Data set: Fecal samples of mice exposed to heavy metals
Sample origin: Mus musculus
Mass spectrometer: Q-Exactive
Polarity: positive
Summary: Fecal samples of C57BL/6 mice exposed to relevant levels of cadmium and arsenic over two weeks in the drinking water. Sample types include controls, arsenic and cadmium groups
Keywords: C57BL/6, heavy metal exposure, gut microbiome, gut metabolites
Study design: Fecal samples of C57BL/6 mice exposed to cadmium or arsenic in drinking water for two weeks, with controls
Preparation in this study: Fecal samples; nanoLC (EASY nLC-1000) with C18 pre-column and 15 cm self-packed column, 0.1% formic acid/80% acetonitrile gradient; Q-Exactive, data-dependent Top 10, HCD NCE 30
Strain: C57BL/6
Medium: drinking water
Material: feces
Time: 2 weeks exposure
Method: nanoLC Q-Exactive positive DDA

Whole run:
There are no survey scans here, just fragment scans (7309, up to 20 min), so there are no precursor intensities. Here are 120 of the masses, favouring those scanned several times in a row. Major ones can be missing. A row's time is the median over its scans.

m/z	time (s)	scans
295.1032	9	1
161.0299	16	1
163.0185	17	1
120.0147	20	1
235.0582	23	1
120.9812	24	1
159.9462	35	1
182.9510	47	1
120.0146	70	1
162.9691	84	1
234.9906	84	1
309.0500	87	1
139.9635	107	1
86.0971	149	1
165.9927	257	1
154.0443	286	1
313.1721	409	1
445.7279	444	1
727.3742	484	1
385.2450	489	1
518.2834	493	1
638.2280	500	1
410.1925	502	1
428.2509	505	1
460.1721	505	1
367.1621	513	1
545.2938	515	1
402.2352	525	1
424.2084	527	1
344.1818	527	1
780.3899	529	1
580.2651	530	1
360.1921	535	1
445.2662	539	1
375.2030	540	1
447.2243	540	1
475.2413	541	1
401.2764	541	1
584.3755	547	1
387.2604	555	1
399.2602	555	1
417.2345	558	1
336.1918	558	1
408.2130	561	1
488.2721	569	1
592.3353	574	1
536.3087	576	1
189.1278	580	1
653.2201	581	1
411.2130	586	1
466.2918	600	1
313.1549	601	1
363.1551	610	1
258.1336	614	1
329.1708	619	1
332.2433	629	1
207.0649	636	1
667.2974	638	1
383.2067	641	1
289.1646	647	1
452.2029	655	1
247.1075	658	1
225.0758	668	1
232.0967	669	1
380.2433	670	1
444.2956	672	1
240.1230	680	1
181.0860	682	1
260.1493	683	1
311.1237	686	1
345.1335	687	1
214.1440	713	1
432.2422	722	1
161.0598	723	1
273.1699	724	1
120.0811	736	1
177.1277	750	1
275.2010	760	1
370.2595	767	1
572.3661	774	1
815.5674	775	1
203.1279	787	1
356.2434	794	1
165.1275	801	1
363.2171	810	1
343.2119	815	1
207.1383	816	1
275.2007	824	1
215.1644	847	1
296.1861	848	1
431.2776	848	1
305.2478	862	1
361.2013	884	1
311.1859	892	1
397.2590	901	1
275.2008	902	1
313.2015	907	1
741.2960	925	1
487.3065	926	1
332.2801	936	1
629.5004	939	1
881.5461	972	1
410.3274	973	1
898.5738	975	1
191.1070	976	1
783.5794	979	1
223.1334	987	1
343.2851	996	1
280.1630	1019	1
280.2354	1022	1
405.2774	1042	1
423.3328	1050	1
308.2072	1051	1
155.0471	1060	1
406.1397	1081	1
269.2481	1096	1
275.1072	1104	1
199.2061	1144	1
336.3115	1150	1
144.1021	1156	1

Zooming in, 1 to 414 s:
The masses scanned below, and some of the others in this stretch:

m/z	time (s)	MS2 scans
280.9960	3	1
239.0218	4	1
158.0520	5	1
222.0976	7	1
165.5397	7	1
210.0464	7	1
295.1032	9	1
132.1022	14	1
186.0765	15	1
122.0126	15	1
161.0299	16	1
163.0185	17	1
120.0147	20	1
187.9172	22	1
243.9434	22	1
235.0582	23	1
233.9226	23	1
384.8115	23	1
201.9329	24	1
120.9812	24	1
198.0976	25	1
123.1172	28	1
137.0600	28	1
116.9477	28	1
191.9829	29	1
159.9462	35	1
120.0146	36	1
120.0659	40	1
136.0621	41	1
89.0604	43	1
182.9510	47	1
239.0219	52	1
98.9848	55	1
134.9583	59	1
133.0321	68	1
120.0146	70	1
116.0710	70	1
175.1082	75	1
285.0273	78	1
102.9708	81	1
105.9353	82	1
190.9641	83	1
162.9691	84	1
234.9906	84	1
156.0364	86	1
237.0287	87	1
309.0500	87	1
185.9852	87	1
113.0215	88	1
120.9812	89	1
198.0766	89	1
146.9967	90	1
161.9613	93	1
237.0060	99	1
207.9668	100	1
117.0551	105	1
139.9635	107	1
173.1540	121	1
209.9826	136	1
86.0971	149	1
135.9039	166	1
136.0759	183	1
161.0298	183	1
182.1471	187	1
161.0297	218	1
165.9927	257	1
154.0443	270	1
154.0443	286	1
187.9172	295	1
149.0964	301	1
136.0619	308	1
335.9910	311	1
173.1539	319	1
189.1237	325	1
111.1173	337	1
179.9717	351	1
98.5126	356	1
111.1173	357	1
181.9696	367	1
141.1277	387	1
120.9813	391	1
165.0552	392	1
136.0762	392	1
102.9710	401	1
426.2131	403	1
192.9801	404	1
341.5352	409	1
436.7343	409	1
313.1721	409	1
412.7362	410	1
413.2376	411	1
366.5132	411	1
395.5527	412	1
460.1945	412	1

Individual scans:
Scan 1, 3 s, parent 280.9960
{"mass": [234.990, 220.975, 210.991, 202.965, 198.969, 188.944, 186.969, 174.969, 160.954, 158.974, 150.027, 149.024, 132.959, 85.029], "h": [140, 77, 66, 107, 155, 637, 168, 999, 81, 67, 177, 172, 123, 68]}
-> Reads as inorganic or metal-containing ion.

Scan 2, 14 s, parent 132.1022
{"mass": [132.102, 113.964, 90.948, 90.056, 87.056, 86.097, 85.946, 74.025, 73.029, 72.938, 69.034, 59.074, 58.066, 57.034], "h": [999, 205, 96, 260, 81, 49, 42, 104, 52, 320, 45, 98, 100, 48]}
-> Ion C6H14NO2+, likely [M+H]+ of C6H13NO2; structure open.

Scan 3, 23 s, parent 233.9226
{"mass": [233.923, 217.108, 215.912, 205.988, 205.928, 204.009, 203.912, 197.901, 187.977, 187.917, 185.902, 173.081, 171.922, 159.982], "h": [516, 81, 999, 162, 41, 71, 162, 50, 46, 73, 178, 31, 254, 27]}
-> Tentative composition C6H5BrNO2S+.
Possible structures for C6H4BrNO2S [M+H]+ (probability):
- 5-bromo-2-sulfanylidene-1H-pyridine-3-carboxylic acid, O=C(O)c1cc(Br)c[nH]c1=S: 0.14
- not listed: 0.86
Fragment ions:
- 187.917 C5H3BrNS+ loss of CH2O2
- 203.912 C5H3BrNOS+ loss of CH2O
- 205.928 C5H5BrNOS+ loss of CO
- 215.912 C6H3BrNOS+ loss of H2O
- 233.923 C6H5BrNO2S+ precursor

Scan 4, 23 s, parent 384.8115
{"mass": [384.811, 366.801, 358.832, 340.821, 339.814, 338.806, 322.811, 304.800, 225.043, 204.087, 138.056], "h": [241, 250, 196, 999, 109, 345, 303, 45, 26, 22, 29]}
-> Reads as inorganic or metal-containing ion.

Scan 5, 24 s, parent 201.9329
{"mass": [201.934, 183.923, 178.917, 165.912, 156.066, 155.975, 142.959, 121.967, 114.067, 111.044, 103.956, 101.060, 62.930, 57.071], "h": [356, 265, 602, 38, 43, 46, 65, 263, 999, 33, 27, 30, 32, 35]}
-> Precursor loses H2O to 183.923, HPO3 to 121.967.

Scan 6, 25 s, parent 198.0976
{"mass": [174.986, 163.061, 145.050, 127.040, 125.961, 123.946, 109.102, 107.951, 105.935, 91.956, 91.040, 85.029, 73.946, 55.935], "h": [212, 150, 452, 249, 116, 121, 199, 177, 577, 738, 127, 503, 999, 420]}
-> Ion C6H16NO6+, likely [M+NH4]+ of C6H12O6; structure open. Much of the strong signal is not assigned to this ion.

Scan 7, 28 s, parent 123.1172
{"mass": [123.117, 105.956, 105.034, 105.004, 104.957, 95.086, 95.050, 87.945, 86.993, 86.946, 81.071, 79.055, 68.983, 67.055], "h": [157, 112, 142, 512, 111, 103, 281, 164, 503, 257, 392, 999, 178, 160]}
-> Tentative composition C9H15+. This spectrum alone may not be enough to confirm it. Much of the strong signal is not assigned to this ion.

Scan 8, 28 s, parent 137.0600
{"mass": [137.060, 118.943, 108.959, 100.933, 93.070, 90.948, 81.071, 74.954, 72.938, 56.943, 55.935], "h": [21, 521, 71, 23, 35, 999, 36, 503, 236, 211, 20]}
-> Reads as inorganic or metal-containing ion.

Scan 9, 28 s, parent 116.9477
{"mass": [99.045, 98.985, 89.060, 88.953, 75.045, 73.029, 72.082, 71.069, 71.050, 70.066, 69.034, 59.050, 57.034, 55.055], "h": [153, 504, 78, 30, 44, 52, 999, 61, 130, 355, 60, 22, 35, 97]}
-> No annotation.

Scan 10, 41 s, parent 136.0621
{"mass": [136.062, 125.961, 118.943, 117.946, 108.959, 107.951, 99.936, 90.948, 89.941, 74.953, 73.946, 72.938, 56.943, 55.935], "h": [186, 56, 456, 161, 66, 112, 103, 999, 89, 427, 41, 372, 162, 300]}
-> Tentative composition C5H6N5+. Much of the strong signal is not assigned to this ion.

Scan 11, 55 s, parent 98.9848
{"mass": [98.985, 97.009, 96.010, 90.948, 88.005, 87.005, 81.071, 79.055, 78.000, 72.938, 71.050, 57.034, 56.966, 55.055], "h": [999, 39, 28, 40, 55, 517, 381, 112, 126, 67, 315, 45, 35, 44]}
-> Not annotated.

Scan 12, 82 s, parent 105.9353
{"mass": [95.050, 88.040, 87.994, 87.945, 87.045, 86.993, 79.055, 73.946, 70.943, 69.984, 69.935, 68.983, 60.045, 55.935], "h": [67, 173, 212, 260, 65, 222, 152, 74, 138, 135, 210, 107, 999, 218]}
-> Unknown.

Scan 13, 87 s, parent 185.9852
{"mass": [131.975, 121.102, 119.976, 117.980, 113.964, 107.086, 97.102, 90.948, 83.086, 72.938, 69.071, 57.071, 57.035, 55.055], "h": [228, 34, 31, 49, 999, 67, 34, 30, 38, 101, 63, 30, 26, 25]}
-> Reads as iron adduct ion (FeC5H8NO3+).

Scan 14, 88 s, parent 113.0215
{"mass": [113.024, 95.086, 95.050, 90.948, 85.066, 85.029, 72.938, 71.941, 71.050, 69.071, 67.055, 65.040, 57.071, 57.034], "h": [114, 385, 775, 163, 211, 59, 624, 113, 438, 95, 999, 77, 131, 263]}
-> Ion C5H5O3+, likely [M+H]+ of C5H4O3; structure open. Much of the strong signal is not assigned to this ion.

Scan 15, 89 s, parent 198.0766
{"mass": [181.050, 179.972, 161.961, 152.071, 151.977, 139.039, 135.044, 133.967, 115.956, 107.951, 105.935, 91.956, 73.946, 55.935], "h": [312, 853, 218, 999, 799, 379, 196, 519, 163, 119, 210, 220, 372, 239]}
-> Composition C9H12NO4+; not identified further. A better scan would help confirm this. Much of the strong signal is not assigned to this ion.

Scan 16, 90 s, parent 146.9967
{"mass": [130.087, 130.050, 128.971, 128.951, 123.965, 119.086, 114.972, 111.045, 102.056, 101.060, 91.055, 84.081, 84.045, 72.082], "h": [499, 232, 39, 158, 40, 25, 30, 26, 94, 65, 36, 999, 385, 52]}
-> Not annotated.

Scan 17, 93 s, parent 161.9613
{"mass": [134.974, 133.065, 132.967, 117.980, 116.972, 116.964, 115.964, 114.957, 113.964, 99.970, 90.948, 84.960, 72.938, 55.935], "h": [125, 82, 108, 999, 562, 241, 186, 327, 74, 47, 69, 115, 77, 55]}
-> Reads as inorganic or metal-containing ion.

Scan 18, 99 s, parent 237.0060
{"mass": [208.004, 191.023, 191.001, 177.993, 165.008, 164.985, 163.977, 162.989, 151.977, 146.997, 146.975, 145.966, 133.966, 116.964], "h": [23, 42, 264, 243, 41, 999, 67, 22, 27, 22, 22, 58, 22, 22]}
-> Precursor loses CH2O2 to 191.001. Formula candidates: C9H6N2O4P+ 0.14.

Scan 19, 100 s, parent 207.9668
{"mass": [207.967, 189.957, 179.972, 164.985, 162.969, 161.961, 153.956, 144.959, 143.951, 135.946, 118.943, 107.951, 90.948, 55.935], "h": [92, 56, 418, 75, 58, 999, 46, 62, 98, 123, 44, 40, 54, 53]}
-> Reads as inorganic or metal-containing ion.

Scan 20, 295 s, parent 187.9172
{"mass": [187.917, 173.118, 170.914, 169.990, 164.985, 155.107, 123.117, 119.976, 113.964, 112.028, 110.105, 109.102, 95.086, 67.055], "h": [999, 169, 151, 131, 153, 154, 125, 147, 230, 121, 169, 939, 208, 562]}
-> No confident match or formula.

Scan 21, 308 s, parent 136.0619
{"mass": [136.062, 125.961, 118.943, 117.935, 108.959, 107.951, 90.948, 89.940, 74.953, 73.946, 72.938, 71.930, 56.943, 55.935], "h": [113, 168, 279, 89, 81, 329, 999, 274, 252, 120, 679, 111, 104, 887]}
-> Tentative composition C5H6N5+. Much of the strong signal is not assigned to this ion.

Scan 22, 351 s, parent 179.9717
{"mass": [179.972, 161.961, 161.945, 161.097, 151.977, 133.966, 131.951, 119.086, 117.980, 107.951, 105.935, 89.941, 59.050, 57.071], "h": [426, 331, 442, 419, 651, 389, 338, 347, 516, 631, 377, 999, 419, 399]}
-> Reads as inorganic or metal-containing ion.

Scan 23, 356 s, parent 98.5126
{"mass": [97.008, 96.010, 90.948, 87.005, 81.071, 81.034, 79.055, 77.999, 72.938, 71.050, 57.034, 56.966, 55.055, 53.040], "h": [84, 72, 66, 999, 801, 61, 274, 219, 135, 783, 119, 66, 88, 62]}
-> No confident match or formula.

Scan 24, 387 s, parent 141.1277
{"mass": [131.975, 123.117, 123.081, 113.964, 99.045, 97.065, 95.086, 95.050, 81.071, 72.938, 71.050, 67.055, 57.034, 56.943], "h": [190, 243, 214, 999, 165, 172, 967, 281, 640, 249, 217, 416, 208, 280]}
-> Ion C9H17O+, likely [M+H]+ of C9H16O; structure open.
Fragment ions:
- 57.034 C3H5O+ loss of C6H12
- 67.055 C5H7+ loss of C4H10O
- 71.050 C4H7O+ loss of C5H10
- 81.071 C6H9+ loss of C3H8O
- 95.086 C7H11+ loss of C2H6O
- 97.065 C6H9O+ loss of C3H8
- 123.117 C9H15+ loss of H2O

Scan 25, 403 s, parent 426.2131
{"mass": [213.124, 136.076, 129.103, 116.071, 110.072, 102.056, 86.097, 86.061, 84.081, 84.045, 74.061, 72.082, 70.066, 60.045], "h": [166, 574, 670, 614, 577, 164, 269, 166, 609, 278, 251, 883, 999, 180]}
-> By mass alone: 116.071 C5H10NO2+, 110.072 C5H8N3+, 102.056 C4H8NO2+, 86.097 C5H12N+, 86.061 C4H8NO+, 84.081 C5H10N+, 84.045 C4H6NO+, 74.061 C3H8NO+, 72.082 C4H10N+, 70.066 C4H8N+, 60.045 C2H6NO+. Often a marker: 110.072 (histidine immonium), 86.097 (leucine or isoleucine immonium), 84.081 (lysine or pipecolate immonium); isomers are possible.

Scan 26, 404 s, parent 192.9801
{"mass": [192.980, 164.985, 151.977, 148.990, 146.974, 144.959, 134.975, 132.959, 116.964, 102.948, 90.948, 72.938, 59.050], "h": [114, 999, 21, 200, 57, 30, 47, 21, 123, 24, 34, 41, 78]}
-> Reads as inorganic or metal-containing ion.

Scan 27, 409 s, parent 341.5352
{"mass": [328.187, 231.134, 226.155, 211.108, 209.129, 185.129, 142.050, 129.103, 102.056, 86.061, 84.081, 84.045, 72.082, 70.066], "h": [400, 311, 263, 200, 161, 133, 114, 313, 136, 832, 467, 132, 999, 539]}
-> By mass alone: 102.056 C4H8NO2+, 86.061 C4H8NO+, 84.081 C5H10N+, 84.045 C4H6NO+, 72.082 C4H10N+, 70.066 C4H8N+. Often a marker: 84.081 (lysine or pipecolate immonium), 70.066 (proline immonium); isomers are possible.

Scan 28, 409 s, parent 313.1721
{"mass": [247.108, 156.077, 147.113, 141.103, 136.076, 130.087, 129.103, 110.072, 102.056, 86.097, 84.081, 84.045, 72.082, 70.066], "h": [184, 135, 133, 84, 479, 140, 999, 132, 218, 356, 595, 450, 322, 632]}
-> By mass alone: 147.113 C6H15N2O2+, 110.072 C5H8N3+, 102.056 C4H8NO2+, 86.097 C5H12N+, 84.081 C5H10N+, 84.045 C4H6NO+, 72.082 C4H10N+, 70.066 C4H8N+. Often a marker: 86.097 (leucine or isoleucine immonium), 84.081 (lysine or pipecolate immonium), 84.045 (glutamate or glutamine fragment); isomers are possible.

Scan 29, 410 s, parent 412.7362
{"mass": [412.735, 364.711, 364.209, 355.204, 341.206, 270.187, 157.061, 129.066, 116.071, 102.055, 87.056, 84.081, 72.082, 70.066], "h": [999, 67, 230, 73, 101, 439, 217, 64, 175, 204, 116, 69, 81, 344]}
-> By mass alone: 157.061 C6H9N2O3+, 129.066 C5H9N2O2+, 116.071 C5H10NO2+, 102.055 C4H8NO2+, 87.056 C3H7N2O+, 84.081 C5H10N+, 72.082 C4H10N+, 70.066 C4H8N+. Often a marker: 84.081 (lysine or pipecolate immonium), 70.066 (proline immonium); isomers are possible.

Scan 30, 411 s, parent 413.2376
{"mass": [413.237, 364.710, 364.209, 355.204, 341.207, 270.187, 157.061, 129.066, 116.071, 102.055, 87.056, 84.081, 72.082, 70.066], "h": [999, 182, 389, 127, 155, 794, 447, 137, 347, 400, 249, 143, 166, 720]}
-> By mass alone: 157.061 C6H9N2O3+, 129.066 C5H9N2O2+, 116.071 C5H10NO2+, 102.055 C4H8NO2+, 87.056 C3H7N2O+, 84.081 C5H10N+, 72.082 C4H10N+, 70.066 C4H8N+. Often a marker: 84.081 (lysine or pipecolate immonium), 70.066 (proline immonium); isomers are possible.

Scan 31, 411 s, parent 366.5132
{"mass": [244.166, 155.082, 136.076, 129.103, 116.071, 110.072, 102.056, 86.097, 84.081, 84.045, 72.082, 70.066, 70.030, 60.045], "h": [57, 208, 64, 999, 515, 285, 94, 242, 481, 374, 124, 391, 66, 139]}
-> By mass alone: 116.071 C5H10NO2+, 110.072 C5H8N3+, 102.056 C4H8NO2+, 86.097 C5H12N+, 84.081 C5H10N+, 84.045 C4H6NO+, 72.082 C4H10N+, 70.066 C4H8N+, 70.030 C3H4NO+, 60.045 C2H6NO+. Often a marker: 110.072 (histidine immonium), 86.097 (leucine or isoleucine immonium), 84.081 (lysine or pipecolate immonium); isomers are possible.

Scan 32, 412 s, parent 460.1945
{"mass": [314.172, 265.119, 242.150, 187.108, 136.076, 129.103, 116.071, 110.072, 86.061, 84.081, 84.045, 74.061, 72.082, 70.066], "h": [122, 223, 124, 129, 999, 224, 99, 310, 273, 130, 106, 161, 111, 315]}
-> By mass alone: 116.071 C5H10NO2+, 110.072 C5H8N3+, 86.061 C4H8NO+, 84.081 C5H10N+, 84.045 C4H6NO+, 74.061 C3H8NO+, 72.082 C4H10N+, 70.066 C4H8N+. Often a marker: 110.072 (histidine immonium), 70.066 (proline immonium); isomers are possible. Formula candidates: C20H26N7O6+ 0.12.

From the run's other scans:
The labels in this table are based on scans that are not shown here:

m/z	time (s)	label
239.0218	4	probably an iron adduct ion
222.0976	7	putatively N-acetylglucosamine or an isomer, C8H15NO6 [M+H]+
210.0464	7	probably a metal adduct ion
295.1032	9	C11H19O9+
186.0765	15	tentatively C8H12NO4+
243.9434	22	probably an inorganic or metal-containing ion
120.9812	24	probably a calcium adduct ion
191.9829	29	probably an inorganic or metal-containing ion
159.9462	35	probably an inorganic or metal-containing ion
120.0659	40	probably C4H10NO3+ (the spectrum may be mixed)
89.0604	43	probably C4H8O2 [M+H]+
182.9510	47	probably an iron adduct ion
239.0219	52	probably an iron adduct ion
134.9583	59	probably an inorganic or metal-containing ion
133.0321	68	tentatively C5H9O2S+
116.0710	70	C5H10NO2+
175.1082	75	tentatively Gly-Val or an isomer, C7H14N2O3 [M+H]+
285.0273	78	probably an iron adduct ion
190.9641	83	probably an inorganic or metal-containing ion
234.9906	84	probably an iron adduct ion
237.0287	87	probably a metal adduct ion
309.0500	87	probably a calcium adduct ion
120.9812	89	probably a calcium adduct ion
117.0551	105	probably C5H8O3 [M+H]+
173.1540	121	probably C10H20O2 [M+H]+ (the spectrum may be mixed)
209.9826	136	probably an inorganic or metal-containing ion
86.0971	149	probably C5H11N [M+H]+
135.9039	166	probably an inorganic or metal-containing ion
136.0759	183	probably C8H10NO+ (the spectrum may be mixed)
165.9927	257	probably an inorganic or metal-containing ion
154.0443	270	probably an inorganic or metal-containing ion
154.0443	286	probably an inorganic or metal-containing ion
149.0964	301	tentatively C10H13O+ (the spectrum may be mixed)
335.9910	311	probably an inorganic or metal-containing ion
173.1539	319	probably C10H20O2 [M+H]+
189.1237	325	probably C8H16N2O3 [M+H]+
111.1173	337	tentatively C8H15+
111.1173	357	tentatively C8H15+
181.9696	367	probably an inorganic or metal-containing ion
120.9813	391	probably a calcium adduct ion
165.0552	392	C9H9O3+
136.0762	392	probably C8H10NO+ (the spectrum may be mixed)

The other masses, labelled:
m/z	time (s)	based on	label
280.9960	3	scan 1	probably an inorganic or metal-containing ion
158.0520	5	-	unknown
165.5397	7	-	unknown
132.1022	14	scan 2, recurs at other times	probably C6H13NO2 [M+H]+ (perhaps background, or a peak's tail)
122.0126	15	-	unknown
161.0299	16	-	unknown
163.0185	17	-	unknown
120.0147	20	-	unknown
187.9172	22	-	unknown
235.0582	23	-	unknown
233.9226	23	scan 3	tentatively C6H5BrNO2S+
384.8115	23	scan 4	probably an inorganic or metal-containing ion
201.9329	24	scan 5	unknown
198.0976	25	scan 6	probably C6H12O6 [M+NH4]+ (the spectrum may be mixed)
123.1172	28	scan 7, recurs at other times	tentatively C9H15+ (the spectrum may be mixed) (perhaps background, or a peak's tail)
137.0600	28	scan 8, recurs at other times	probably an inorganic or metal-containing ion (perhaps background, or a peak's tail)
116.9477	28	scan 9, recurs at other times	unknown (perhaps background, or a peak's tail)
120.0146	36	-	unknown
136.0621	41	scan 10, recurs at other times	tentatively C5H6N5+ (the spectrum may be mixed) (perhaps background, or a peak's tail)
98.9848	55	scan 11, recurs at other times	unknown (perhaps background, or a peak's tail)
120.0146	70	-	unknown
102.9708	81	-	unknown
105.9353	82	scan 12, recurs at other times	unknown (perhaps background, or a peak's tail)
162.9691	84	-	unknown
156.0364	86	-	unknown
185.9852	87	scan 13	probably an iron adduct ion
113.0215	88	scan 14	probably C5H4O3 [M+H]+ (the spectrum may be mixed)
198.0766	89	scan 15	probably C9H12NO4+ (the spectrum may be mixed)
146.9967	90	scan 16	unknown
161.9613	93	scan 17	probably an inorganic or metal-containing ion
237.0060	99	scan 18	unknown
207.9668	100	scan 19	probably an inorganic or metal-containing ion
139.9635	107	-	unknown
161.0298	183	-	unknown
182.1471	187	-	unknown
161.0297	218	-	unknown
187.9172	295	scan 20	unknown
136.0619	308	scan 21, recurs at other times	tentatively C5H6N5+ (the spectrum may be mixed) (perhaps background, or a peak's tail)
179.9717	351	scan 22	probably an inorganic or metal-containing ion
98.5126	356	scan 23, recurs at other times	unknown (perhaps background, or a peak's tail)
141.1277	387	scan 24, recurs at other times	probably C9H16O [M+H]+ (perhaps background, or a peak's tail)
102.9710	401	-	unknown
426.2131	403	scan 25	unknown
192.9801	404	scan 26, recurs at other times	probably an inorganic or metal-containing ion (perhaps background, or a peak's tail)
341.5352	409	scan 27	unknown
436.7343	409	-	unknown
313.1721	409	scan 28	unknown
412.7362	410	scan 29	unknown
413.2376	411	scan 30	unknown
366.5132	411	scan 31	unknown
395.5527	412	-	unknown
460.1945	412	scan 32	unknown